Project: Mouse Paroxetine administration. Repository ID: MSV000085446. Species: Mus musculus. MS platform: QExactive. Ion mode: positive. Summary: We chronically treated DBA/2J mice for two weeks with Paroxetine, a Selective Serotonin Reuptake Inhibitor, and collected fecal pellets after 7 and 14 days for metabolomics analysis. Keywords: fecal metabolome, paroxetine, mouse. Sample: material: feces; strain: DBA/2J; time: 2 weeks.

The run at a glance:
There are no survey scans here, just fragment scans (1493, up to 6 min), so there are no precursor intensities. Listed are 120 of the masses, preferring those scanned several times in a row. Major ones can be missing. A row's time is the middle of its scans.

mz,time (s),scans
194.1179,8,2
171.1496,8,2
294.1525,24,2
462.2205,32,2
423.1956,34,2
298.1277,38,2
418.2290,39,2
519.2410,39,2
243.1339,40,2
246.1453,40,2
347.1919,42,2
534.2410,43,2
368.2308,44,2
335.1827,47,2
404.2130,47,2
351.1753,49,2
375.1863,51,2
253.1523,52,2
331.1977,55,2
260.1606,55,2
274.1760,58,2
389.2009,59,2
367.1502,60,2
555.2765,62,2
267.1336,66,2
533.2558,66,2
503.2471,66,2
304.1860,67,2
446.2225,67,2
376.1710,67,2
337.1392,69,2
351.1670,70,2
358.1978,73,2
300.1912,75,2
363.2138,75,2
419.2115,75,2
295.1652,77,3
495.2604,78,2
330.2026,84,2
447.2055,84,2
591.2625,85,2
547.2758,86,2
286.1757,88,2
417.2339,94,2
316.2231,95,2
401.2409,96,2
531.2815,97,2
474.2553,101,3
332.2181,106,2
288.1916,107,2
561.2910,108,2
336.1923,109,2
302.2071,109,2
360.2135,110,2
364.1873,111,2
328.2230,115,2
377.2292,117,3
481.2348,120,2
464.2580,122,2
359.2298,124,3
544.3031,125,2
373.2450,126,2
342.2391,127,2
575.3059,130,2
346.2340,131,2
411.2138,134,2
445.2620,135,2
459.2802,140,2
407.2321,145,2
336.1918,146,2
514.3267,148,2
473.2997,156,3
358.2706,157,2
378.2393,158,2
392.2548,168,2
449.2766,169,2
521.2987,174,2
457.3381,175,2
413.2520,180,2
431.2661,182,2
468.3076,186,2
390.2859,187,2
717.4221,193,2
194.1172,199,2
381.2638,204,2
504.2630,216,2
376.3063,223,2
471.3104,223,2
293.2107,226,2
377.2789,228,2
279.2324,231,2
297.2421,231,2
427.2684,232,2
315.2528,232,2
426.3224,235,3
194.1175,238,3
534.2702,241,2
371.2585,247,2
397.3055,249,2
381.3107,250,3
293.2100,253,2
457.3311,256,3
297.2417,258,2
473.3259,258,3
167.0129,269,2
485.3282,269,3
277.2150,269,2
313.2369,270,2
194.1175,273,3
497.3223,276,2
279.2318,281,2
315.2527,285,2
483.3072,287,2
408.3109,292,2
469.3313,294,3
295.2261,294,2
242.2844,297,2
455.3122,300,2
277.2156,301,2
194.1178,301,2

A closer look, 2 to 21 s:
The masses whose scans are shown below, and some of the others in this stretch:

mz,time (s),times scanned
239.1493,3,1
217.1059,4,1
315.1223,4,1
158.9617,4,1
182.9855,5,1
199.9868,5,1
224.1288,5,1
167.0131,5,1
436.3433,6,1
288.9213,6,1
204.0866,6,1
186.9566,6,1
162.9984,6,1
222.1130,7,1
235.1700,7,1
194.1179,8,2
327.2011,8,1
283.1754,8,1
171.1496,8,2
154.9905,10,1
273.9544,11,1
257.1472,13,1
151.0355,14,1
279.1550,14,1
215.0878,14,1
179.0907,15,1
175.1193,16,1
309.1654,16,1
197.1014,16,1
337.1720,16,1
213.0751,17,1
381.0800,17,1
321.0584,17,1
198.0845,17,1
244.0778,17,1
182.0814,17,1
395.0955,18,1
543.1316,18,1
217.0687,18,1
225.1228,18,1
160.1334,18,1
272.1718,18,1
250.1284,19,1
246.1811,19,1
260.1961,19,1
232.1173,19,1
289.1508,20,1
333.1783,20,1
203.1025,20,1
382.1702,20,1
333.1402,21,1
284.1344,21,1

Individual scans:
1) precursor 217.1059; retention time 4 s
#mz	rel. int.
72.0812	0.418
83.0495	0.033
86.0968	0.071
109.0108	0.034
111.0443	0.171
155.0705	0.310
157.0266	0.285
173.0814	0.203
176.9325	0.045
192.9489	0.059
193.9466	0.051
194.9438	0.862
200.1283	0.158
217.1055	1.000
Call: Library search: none. No confident formula. Fragments with one fitting formula: 86.0968 C5H12N+, 72.0812 C4H10N+.

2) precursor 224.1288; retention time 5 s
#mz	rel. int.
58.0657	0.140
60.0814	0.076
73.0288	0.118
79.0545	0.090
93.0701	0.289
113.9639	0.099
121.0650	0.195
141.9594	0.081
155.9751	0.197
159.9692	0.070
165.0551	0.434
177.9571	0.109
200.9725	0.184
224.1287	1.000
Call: The ion is C12H18NO3+.
Peaks: m/z 58.0657 C3H8N+ (C9H10O3 lost); m/z 60.0814 C3H10N+ (C9H8O3 lost); m/z 73.0288 C3H5O2+ (C9H13NO lost); m/z 79.0545 C6H7+ (C6H11NO3 lost); m/z 93.0701 C7H9+ (C5H9NO3 lost); m/z 121.0650 C8H9O+ (C4H9NO2 lost); m/z 165.0551 C9H9O3+ (C3H9N lost); m/z 224.1287 C12H18NO3+ (precursor)

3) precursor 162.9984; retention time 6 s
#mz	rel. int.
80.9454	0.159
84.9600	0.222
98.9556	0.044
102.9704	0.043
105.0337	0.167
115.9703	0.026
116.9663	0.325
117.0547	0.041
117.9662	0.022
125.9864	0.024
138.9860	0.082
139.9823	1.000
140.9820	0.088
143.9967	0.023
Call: Reads as inorganic or metal-containing ion.

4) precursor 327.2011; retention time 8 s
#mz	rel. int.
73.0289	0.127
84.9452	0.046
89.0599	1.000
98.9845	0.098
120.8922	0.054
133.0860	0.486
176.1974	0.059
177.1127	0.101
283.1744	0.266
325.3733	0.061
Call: Best structure, with high confidence: heptaethylene glycol, OCCOCCOCCOCCOCCOCCOCCO (C14H30O8, [M+H]+). Likely class: Organooxygen compounds.
Chance of each structure for C14H30O8 [M+H]+: 0.98 heptaethylene glycol, OCCOCCOCCOCCOCCOCCOCCO; 0.02 not listed
Peaks: m/z 73.0289 C3H5O2+; m/z 89.0599 C4H9O2+ from *CCOCCO; m/z 133.0860 C6H13O3+ from *CCOCCOCCO; m/z 177.1127 C8H17O4+ from *CCOCCOCCOCCO; m/z 283.1744 C12H27O7+ (C2H4O lost)

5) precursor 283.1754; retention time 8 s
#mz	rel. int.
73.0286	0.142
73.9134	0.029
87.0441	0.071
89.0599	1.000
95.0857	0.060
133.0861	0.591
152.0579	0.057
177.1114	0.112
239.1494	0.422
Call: Neutral formula C12H26O7 ([M+H]+); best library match Hexaethylene glycol, SMILES OCCOCCOCCOCCOCCOCCO. Compound class: Organic oxygen compounds > Organooxygen compounds.
Peaks: m/z 87.0441 C4H7O2+; m/z 89.0599 C4H9O2+ from *CCOCCO; m/z 133.0861 C6H13O3+ from *CCOCCOCCO; m/z 177.1114 C8H17O4+ from *CCOCCOCCOCCO; m/z 239.1494 C10H23O6+ (C2H4O lost)

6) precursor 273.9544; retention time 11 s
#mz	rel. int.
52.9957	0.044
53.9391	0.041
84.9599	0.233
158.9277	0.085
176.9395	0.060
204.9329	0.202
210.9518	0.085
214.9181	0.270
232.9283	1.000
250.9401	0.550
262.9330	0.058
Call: Reads as inorganic or metal-containing ion.

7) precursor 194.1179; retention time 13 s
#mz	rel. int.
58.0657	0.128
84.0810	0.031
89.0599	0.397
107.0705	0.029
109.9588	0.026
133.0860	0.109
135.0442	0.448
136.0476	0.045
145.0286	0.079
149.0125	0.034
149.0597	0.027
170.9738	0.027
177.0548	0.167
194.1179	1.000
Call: The ion is C11H16NO2+.
Chance of each structure for C11H16NO2 [M]+: 0.10 (4-carboxyphenyl)methyl-trimethylazanium, C[N+](C)(C)Cc1ccc(C(=O)O)cc1; 0.90 not listed
Peaks: m/z 58.0657 C3H8N+ (C8H8O2 lost); m/z 84.0810 C5H10N+ (C6H6O2 lost); m/z 135.0442 C8H7O2+ (C3H9N lost); m/z 149.0597 C9H9O2+ (C2H7N lost); m/z 194.1179 C11H16NO2+ (precursor)

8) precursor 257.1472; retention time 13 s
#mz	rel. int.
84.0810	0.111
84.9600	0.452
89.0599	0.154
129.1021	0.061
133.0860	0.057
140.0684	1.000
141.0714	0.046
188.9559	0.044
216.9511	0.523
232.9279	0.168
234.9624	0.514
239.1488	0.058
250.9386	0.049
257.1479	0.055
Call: The ion is C10H22N2NaO4+. A better scan would help confirm this. Some main peaks are unassigned, so the spectrum may be mixed.

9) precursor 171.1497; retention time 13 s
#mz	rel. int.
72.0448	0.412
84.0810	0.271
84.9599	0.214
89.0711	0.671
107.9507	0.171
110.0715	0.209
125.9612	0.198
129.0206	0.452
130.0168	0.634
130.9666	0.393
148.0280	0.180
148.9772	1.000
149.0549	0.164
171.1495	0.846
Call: Ion formula probably C9H19N2O+. A better scan would help confirm this. Some main peaks are unassigned, so the spectrum may be mixed.

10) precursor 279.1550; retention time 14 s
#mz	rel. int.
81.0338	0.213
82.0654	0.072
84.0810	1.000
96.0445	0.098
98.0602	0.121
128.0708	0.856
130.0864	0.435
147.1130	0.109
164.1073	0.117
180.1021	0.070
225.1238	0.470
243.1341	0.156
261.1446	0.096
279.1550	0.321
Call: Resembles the [M+H]+ spectrum of fructosyl-lysine (NC(CCCCNCC(=O)C(O)C(O)C(O)CO)C(=O)O, m/z 309.1656); the precursor differs by -CH2O. (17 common, 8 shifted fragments) Likely C11H22N2O6, observed as [M+H]+. Treat the relationship as a lead only.
Peaks: m/z 81.0338 C5H5O+; m/z 82.0654 C5H8N+ (C6H15NO6 lost); m/z 84.0810 C5H10N+ (C6H13NO6 lost); m/z 96.0445 C5H6NO+; m/z 98.0602 C5H8NO+ (C6H15NO5 lost); m/z 128.0708 C6H10NO2+ (C5H13NO4 lost); m/z 130.0864 C6H12NO2+ (C5H11NO4 lost); m/z 147.1130 C6H15N2O2+ (C5H8O4 lost); m/z 164.1073 C10H14NO+; m/z 180.1021 C10H14NO2+; m/z 225.1238 C11H17N2O3+ (3 H2O lost); m/z 243.1341 C11H19N2O4+ (2 H2O lost); m/z 261.1446 C11H21N2O5+ (H2O lost); m/z 279.1550 C11H23N2O6+ (precursor)

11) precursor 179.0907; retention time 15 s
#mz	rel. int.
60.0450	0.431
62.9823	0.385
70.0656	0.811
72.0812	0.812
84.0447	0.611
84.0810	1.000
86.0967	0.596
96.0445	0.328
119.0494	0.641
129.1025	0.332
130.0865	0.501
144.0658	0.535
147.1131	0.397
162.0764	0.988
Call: The ion is C6H12N4NaO+. Another ion of the same compound would help confirm this.
Peaks: m/z 60.0450 C2H6NO+ (C4H6N3Na lost); m/z 70.0656 C4H8N+ (C2H4N3NaO lost); m/z 72.0812 C4H10N+ (C2H2N3NaO lost); m/z 84.0447 C4H6NO+ (C2H6N3Na lost); m/z 84.0810 C5H10N+ (CH2N3NaO lost); m/z 86.0967 C5H12N+ (CN3NaO lost); m/z 96.0445 C5H6NO+ (CH6N3Na lost)

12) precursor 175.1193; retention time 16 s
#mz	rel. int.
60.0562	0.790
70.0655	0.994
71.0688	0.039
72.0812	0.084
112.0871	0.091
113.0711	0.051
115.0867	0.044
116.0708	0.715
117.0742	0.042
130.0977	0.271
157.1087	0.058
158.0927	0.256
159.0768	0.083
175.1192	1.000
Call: [M+H]+, C6H14N4O2, N=C(N)NCCCC(N)C(=O)O, Arginine [level 2]. Compound class: Organic acids and derivatives / Carboxylic acids and derivatives.
Peaks: m/z 70.0655 C4H8N+ (C2H7N3O2 lost); m/z 72.0812 C4H10N+ (C2H5N3O2 lost); m/z 112.0871 C5H10N3+ (CH5NO2 lost); m/z 113.0711 C5H9N2O+ (CH6N2O lost); m/z 115.0867 C5H11N2O+ (CH4N2O lost); m/z 116.0708 C5H10NO2+ from *CCCC(N)C(=O)O; m/z 130.0977 C5H12N3O+ (CH3NO lost); m/z 157.1087 C6H13N4O+ (H2O lost); m/z 158.0927 C6H12N3O2+ (NH3 lost); m/z 175.1192 C6H15N4O2+ (precursor)

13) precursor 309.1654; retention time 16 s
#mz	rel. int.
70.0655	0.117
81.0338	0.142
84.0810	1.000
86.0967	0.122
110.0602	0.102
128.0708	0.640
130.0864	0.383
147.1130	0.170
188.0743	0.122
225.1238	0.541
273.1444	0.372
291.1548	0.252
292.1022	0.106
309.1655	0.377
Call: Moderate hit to fructosyl-lysine, NC(CCCCNCC(=O)C(O)C(O)C(O)CO)C(=O)O; C12H24N2O7 as [M+H]+. The formula is firmer than the structure. Belongs to Organic acids and derivatives > Carboxylic acids and derivatives.
Peaks: m/z 81.0338 C5H5O+; m/z 84.0810 C5H10N+; m/z 86.0967 C5H12N+; m/z 110.0602 C6H8NO+; m/z 128.0708 C6H10NO2+ (C6H15NO5 lost); m/z 130.0864 C6H12NO2+ (C6H13NO5 lost); m/z 147.1130 C6H15N2O2+ (C6H10O5 lost); m/z 225.1238 C11H17N2O3+; m/z 273.1444 C12H21N2O5+ (2 H2O lost); m/z 291.1548 C12H23N2O6+ (H2O lost); m/z 309.1655 C12H25N2O7+ (precursor)

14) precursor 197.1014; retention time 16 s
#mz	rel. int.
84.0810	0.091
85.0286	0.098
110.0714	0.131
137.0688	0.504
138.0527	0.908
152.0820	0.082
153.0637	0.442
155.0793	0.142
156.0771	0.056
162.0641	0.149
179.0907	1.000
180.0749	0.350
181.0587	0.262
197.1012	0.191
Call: Comes out with scan 12, and the two masses fit one molecule, C6H14N4O2, as [M+H]+ there and [M+Na]+ here. [M+Na]+ of C6H14N4O2. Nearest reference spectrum Arginine, N=C(N)NCCCC(N)C(=O)O; the fit is partial, so an isomer is as likely. Class: Organic acids and derivatives > Carboxylic acids and derivatives.
Peaks: m/z 110.0714 C5H8N3+; m/z 137.0688 C5H10N2NaO+ (CH4N2O lost); m/z 138.0527 C5H9NNaO2+ (CH5N3 lost); m/z 155.0793 C5H12N2NaO2+ (CH2N2 lost); m/z 156.0771 C6H10N3O2+; m/z 179.0907 C6H12N4NaO+ (H2O lost); m/z 180.0749 C6H11N3NaO2+ (NH3 lost); m/z 197.1012 C6H14N4NaO2+ (precursor)

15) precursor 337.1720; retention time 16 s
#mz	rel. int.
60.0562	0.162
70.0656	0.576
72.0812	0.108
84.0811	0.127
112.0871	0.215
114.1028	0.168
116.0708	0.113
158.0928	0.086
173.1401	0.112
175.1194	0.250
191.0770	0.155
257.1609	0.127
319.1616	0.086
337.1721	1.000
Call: Ion C12H25N4O7+, likely [M+H]+ of C12H24N4O7; structure open.
Chance of each structure for C12H24N4O7 [M+H]+: 0.22 N2-Fructopyranosylarginine, N=C(N)NCCCC(NCC1(O)OCC(O)C(O)C1O)C(=O)O; 0.09 NC(N)=NCCCC(NCC(=O)C(O)C(O)C(O)CO)C(=O)O; 0.05 NC(N)=NCCCC(NC1C(O)OC(CO)C(O)C1O)C(=O)O; 0.64 not listed
Peaks: m/z 70.0656 C4H8N+; m/z 72.0812 C4H10N+; m/z 84.0811 C5H10N+; m/z 112.0871 C5H10N3+; m/z 114.1028 C5H12N3+; m/z 116.0708 C5H10NO2+; m/z 158.0928 C6H12N3O2+ (C6H13NO5 lost); m/z 173.1401 C7H17N4O+ (C5H8O6 lost); m/z 175.1194 C6H15N4O2+ (C6H10O5 lost); m/z 191.0770 C5H11N4O4+ (C7H14O3 lost); m/z 257.1609 C11H21N4O3+ (CH4O4 lost); m/z 319.1616 C12H23N4O6+ (H2O lost); m/z 337.1721 C12H25N4O7+ (precursor)

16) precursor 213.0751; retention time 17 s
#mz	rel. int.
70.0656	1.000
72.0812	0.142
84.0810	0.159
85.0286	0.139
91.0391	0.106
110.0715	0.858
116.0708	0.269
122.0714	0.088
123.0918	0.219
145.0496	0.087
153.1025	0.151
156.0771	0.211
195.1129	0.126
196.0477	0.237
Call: Elutes with scan 12, and the two masses fit one molecule, C6H14N4O2, as [M+H]+ there and [M+K]+ here. So this ion is probably C6H14KN4O2+.
Chance of each structure for C6H14N4O2 [M+K]+: 0.31 Arginine, NC(N)=NCCCC(N)C(=O)O; 0.69 not listed
Peaks: m/z 70.0656 C4H8N+ (C2H6KN3O2 lost); m/z 72.0812 C4H10N+ (C2H4KN3O2 lost); m/z 84.0810 C5H10N+ (CH4KN3O2 lost); m/z 85.0286 C4H5O2+ (C2H9KN4 lost); m/z 110.0715 C5H8N3+; m/z 116.0708 C5H10NO2+ (CH4KN3 lost); m/z 122.0714 C6H8N3+; m/z 156.0771 C6H10N3O2+; m/z 196.0477 C6H11KN3O2+ (NH3 lost)

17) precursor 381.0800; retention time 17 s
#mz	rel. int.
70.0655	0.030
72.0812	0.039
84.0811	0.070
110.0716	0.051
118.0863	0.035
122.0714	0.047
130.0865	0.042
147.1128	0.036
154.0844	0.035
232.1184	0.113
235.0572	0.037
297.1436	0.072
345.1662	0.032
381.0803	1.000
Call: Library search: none. No confident formula. Fragments with one fitting formula: 147.1128 C6H15N2O2+, 118.0863 C5H12NO2+, 84.0811 C5H10N+, 72.0812 C4H10N+, 70.0655 C4H8N+. Commonly read as 84.0811 (lysine or pipecolate immonium), 70.0655 (proline immonium), though other structures fit.

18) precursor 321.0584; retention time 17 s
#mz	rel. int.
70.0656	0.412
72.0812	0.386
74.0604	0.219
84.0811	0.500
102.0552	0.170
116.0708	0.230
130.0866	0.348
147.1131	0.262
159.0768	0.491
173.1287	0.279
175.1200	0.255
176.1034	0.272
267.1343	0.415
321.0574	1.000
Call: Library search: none. No confident formula. Fragments with one fitting formula: 130.0866 C6H12NO2+, 116.0708 C5H10NO2+, 102.0552 C4H8NO2+, 84.0811 C5H10N+, 74.0604 C3H8NO+, 72.0812 C4H10N+, 70.0656 C4H8N+. Commonly read as 84.0811 (lysine or pipecolate immonium), 70.0656 (proline immonium), though other structures fit.

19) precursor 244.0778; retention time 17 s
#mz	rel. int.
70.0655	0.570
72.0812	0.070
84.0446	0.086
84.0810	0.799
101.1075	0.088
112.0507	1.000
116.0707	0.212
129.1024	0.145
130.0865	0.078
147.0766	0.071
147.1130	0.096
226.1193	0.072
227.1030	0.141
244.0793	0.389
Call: Ion C8H15NNaO6+, likely [M+Na]+ of C8H15NO6; structure open. Likely class: Organooxygen compounds.
Chance of each structure for C8H15NO6 [M+Na]+: 0.25 N-acetylglucosamine, CC(=O)NC1C(O)OC(CO)C(O)C1O; 0.14 CN(C=O)C1C(O)OC(CO)C(O)C1O; 0.09 N-Acetyl-D-Mannosamine, CC(=O)NC(C=O)C(O)C(O)C(O)CO; 0.52 not listed
Peaks: m/z 70.0655 C4H8N+ (C4H7NaO6 lost); m/z 72.0812 C4H10N+ (C4H5NaO6 lost); m/z 84.0446 C4H6NO+ (C4H9NaO5 lost); m/z 84.0810 C5H10N+ (C3H5NaO6 lost); m/z 116.0707 C5H10NO2+ (C3H5NaO4 lost); m/z 130.0865 C6H12NO2+ (C2H3NaO4 lost); m/z 244.0793 C8H15NNaO6+ (precursor)

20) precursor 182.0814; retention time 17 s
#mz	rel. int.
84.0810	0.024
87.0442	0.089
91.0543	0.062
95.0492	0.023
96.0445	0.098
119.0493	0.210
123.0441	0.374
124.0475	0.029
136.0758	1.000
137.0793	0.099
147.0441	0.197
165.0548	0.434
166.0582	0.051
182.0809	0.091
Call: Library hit: Tyrosine; C9H11NO3; [M+H]+; NC(Cc1ccc(O)cc1)C(=O)O. (Organic acids and derivatives > Carboxylic acids and derivatives).
Peaks: m/z 91.0543 C7H7+ (C2H5NO3 lost); m/z 95.0492 C6H7O+ (C3H5NO2 lost); m/z 119.0493 C8H7O+ (CH5NO2 lost); m/z 123.0441 C7H7O2+ (C2H5NO lost); m/z 136.0758 C8H10NO+ (CH2O2 lost); m/z 147.0441 C9H7O2+ (H2O + NH3 lost); m/z 165.0548 C9H9O3+ (NH3 lost); m/z 182.0809 C9H12NO3+ (precursor)

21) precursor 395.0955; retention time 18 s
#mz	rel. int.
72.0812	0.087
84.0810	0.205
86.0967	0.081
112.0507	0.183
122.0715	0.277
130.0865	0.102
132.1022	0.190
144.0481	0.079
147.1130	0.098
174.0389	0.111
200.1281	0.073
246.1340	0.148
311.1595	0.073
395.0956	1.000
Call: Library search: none. No confident formula. Fragments with one fitting formula: 147.1130 C6H15N2O2+, 132.1022 C6H14NO2+, 86.0967 C5H12N+, 84.0810 C5H10N+, 72.0812 C4H10N+. Commonly read as 86.0967 (leucine or isoleucine immonium), 84.0810 (lysine or pipecolate immonium), though other structures fit.

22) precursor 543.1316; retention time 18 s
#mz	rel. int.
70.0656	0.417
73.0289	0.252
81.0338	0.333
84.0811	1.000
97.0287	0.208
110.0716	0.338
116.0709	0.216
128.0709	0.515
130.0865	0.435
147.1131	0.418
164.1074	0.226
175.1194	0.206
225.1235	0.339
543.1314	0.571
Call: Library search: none. No confident formula. Fragments with one fitting formula: 164.1074 C10H14NO+, 147.1131 C6H15N2O2+, 130.0865 C6H12NO2+, 128.0709 C6H10NO2+, 116.0709 C5H10NO2+, 97.0287 C5H5O2+, 84.0811 C5H10N+, 81.0338 C5H5O+, 73.0289 C3H5O2+, 70.0656 C4H8N+. Commonly read as 84.0811 (lysine or pipecolate immonium), 70.0656 (proline immonium), though other structures fit.

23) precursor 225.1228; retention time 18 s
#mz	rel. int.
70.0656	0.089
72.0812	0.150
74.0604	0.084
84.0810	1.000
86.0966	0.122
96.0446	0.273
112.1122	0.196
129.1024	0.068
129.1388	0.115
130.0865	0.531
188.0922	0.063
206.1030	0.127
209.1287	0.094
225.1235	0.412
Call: The ion is C11H17N2O3+. Likely class: Carboxylic acids and derivatives.
Chance of each structure: 0.09 2-amino-6-(3-hydroxypyridin-1-ium-1-yl)hexanoic acid, NC(CCCC[n+]1cccc(O)c1)C(=O)O as [M]+; 0.03 NC(CCCCN=Cc1ccco1)C(=O)O as [M+H]+ (in silico); 0.88 not listed
Peaks: m/z 70.0656 C4H8N+ (C7H9NO3 lost); m/z 72.0812 C4H10N+ (C7H7NO3 lost); m/z 74.0604 C3H8NO+ (C8H9NO2 lost); m/z 84.0810 C5H10N+ (C6H7NO3 lost); m/z 86.0966 C5H12N+ (C6H5NO3 lost); m/z 96.0446 C5H6NO+ (C6H11NO2 lost); m/z 112.1122 C7H14N+ (C4H3NO3 lost); m/z 129.1024 C6H13N2O+ (C5H4O2 lost); m/z 130.0865 C6H12NO2+ (C5H5NO lost); m/z 225.1235 C11H17N2O3+ (precursor)

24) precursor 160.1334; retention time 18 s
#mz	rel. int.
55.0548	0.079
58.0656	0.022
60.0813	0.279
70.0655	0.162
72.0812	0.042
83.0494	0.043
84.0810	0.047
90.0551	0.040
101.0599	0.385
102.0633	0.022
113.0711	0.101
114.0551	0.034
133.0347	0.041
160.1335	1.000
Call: The ion is C8H18NO2+.
Peaks: m/z 55.0548 C4H7+ (C4H11NO2 lost); m/z 58.0656 C3H8N+ (C5H10O2 lost); m/z 60.0813 C3H10N+ (C5H8O2 lost); m/z 70.0655 C4H8N+ (C4H10O2 lost); m/z 72.0812 C4H10N+ (C4H8O2 lost); m/z 83.0494 C5H7O+; m/z 84.0810 C5H10N+ (C3H8O2 lost); m/z 90.0551 C3H8NO2+ (C5H10 lost); m/z 101.0599 C5H9O2+ (C3H9N lost); m/z 160.1335 C8H18NO2+ (precursor)

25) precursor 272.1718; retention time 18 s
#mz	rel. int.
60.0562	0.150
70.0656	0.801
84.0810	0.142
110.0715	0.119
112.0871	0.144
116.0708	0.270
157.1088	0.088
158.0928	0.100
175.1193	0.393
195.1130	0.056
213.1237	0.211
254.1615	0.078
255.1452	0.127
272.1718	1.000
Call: Level 3: C11H21N5O3 | [M+H]+ | Prolylarginine or isomer | N=C(N)NCCCC(NC(=O)C1CCCN1)C(=O)O. (Organic acids and derivatives / Carboxylic acids and derivatives).
Peaks: m/z 70.0656 C4H8N+; m/z 84.0810 C5H10N+ (C6H12N4O3 lost); m/z 110.0715 C5H8N3+ (C6H14N2O3 lost); m/z 112.0871 C5H10N3+ (C6H12N2O3 lost); m/z 116.0708 C5H10NO2+ (C6H12N4O lost); m/z 157.1088 C6H13N4O+ (C5H9NO2 lost); m/z 158.0928 C6H12N3O2+ (C5H10N2O lost); m/z 175.1193 C6H15N4O2+ (C5H7NO lost); m/z 195.1130 C10H15N2O2+ (CH7N3O lost); m/z 213.1237 C10H17N2O3+ (CH5N3 lost); m/z 254.1615 C11H20N5O2+ (H2O lost); m/z 255.1452 C11H19N4O3+ (NH3 lost); m/z 272.1718 C11H22N5O3+ (precursor)

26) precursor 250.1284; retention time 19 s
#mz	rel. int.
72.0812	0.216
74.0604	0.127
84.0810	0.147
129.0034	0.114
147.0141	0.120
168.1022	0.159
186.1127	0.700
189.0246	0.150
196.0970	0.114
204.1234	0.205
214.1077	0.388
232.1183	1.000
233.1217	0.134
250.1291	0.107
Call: Ion C10H20NO6+, likely [M+H]+ of C10H19NO6; structure open.
Chance of each structure for C10H19NO6 [M+H]+: 0.12 CC(C)C(NCC1(O)OCC(O)C1O)C(=O)O (in silico); 0.08 CC(C)C(NCC(=O)C(O)C(O)CO)C(=O)O; 0.80 not listed
Peaks: m/z 72.0812 C4H10N+ (C6H10O6 lost); m/z 74.0604 C3H8NO+ (C7H12O5 lost); m/z 84.0810 C5H10N+ (C5H10O6 lost); m/z 168.1022 C9H14NO2+; m/z 186.1127 C9H16NO3+ (CH2O2 + H2O lost); m/z 196.0970 C10H14NO3+ (3 H2O lost); m/z 204.1234 C9H18NO4+ (CH2O2 lost); m/z 214.1077 C10H16NO4+ (2 H2O lost); m/z 232.1183 C10H18NO5+ (H2O lost); m/z 250.1291 C10H20NO6+ (precursor)

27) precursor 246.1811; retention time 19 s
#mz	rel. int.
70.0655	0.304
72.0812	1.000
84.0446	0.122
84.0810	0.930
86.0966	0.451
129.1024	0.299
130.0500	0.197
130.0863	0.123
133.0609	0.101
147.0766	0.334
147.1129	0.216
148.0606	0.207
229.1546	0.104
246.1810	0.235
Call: Level 3: related to the [M+H]+ ion of Lysyl-Isoleucine, CCC(C)C(NC(=O)C(N)CCCCN)C(=O)O, with -CH2 (-14.0157 Da). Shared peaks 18, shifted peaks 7. So [M+H]+ of C11H23N3O3. Probably one CH2 fewer (demethylated form or lower homolog); the site is not known. The formula is firmer than the structure.
Peaks: m/z 70.0655 C4H8N+ (C7H16N2O3 lost); m/z 72.0812 C4H10N+ (C7H14N2O3 lost); m/z 84.0446 C4H6NO+ (C7H18N2O2 lost); m/z 84.0810 C5H10N+ (C6H14N2O3 lost); m/z 86.0966 C5H12N+ (C6H12N2O3 lost); m/z 129.1024 C6H13N2O+ (C5H11NO2 lost); m/z 130.0500 C5H8NO3+ (C6H16N2 lost); m/z 130.0863 C6H12NO2+ (C5H12N2O lost); m/z 133.0609 C4H9N2O3+ (C7H15N lost); m/z 147.0766 C5H11N2O3+ (C6H13N lost); m/z 147.1129 C6H15N2O2+ (C5H9NO lost); m/z 229.1546 C11H21N2O3+ (NH3 lost); m/z 246.1810 C11H24N3O3+ (precursor)

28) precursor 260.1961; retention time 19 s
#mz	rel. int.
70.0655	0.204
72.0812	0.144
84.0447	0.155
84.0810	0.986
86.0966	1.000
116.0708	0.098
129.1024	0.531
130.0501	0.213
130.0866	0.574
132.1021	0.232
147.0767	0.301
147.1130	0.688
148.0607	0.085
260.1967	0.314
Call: Ion C12H26N3O3+, likely [M+H]+ of C12H25N3O3; structure open. Likely class: Carboxylic acids and derivatives.
Chance of each structure for C12H25N3O3 [M+H]+: 0.13 leucyllysine, CC(C)CC(N)C(=O)NC(CCCCN)C(=O)O; 0.04 isoleucyl-lysine, CCC(C)C(N)C(=O)NC(CCCCN)C(=O)O; 0.83 not listed
Peaks: m/z 70.0655 C4H8N+ (C8H18N2O3 lost); m/z 72.0812 C4H10N+ (C8H16N2O3 lost); m/z 84.0447 C4H6NO+ (C8H20N2O2 lost); m/z 84.0810 C5H10N+ (C7H16N2O3 lost); m/z 86.0966 C5H12N+ (C7H14N2O3 lost); m/z 116.0708 C5H10NO2+ (C7H16N2O lost); m/z 129.1024 C6H13N2O+ (C6H13NO2 lost); m/z 130.0501 C5H8NO3+ (C7H18N2 lost); m/z 130.0866 C6H12NO2+ (C6H14N2O lost); m/z 132.1021 C6H14NO2+ (C6H12N2O lost); m/z 147.0767 C5H11N2O3+ (C7H15N lost); m/z 147.1130 C6H15N2O2+ (C6H11NO lost); m/z 260.1967 C12H26N3O3+ (precursor)

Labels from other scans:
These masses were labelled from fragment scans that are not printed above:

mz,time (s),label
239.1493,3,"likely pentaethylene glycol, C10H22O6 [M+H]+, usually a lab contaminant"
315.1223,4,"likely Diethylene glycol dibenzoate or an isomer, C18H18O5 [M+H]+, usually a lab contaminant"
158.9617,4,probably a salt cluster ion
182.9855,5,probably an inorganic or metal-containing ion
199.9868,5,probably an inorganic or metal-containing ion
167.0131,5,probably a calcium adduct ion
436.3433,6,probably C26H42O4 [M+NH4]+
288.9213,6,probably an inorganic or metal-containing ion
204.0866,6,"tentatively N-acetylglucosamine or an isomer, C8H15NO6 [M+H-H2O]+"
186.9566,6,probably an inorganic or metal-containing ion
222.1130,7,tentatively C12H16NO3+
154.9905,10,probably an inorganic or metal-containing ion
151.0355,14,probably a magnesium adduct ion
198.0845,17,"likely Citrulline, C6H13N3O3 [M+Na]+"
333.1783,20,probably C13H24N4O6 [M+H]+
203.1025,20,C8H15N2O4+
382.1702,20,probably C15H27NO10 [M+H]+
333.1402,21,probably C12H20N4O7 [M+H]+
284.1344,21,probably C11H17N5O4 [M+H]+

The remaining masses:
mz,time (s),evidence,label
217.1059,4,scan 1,unknown
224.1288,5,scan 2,C12H18NO3+
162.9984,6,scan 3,probably an inorganic or metal-containing ion
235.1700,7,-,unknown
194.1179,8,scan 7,C11H16NO2+
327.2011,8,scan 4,"heptaethylene glycol, C14H30O8 [M+H]+, usually a lab contaminant"
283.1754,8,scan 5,"putatively Hexaethylene glycol, C12H26O7 [M+H]+, usually a lab contaminant"
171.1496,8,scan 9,tentatively C9H19N2O+ (the spectrum may be mixed)
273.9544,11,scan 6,probably an inorganic or metal-containing ion
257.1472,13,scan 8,probably C10H22N2NaO4+ (the spectrum may be mixed)
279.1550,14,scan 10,probably C11H22N2O6 [M+H]+
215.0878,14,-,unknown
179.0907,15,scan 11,probably C6H12N4NaO+
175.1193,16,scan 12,"putatively Arginine, C6H14N4O2 [M+H]+"
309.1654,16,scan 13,"tentatively fructosyl-lysine or an isomer, C12H24N2O7 [M+H]+"
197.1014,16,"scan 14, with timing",probably [M+Na]+ of the molecule that gives 175.1193 (putatively Arginine)
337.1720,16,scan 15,probably C12H24N4O7 [M+H]+
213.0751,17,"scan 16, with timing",probably [M+K]+ of the molecule that gives 175.1193 (putatively Arginine)
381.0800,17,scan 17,unknown
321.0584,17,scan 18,unknown
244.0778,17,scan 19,probably C8H15NO6 [M+Na]+
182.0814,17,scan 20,"putatively Tyrosine, C9H11NO3 [M+H]+"
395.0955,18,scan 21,unknown
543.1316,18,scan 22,unknown
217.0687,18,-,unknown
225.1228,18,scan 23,C11H17N2O3+
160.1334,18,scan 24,C8H18NO2+
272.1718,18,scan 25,"tentatively Prolylarginine or an isomer, C11H21N5O3 [M+H]+"
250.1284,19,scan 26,probably C10H19NO6 [M+H]+
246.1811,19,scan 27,probably C11H23N3O3 [M+H]+
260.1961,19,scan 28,probably C12H25N3O3 [M+H]+
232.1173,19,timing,probably [M+H-H2O]+ of the molecule that gives 250.1284 (C10H19NO6)
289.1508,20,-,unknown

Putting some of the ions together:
- At 16 s, 3 masses probably come from one molecule, putatively Arginine (C6H14N4O2): 175.1193 [M+H]+, 197.1014 [M+Na]+ and 213.0751 [M+K]+.
- At 19 s, 2 masses probably come from one molecule, C10H19NO6: 250.1284 [M+H]+ and 232.1173 [M+H-H2O]+.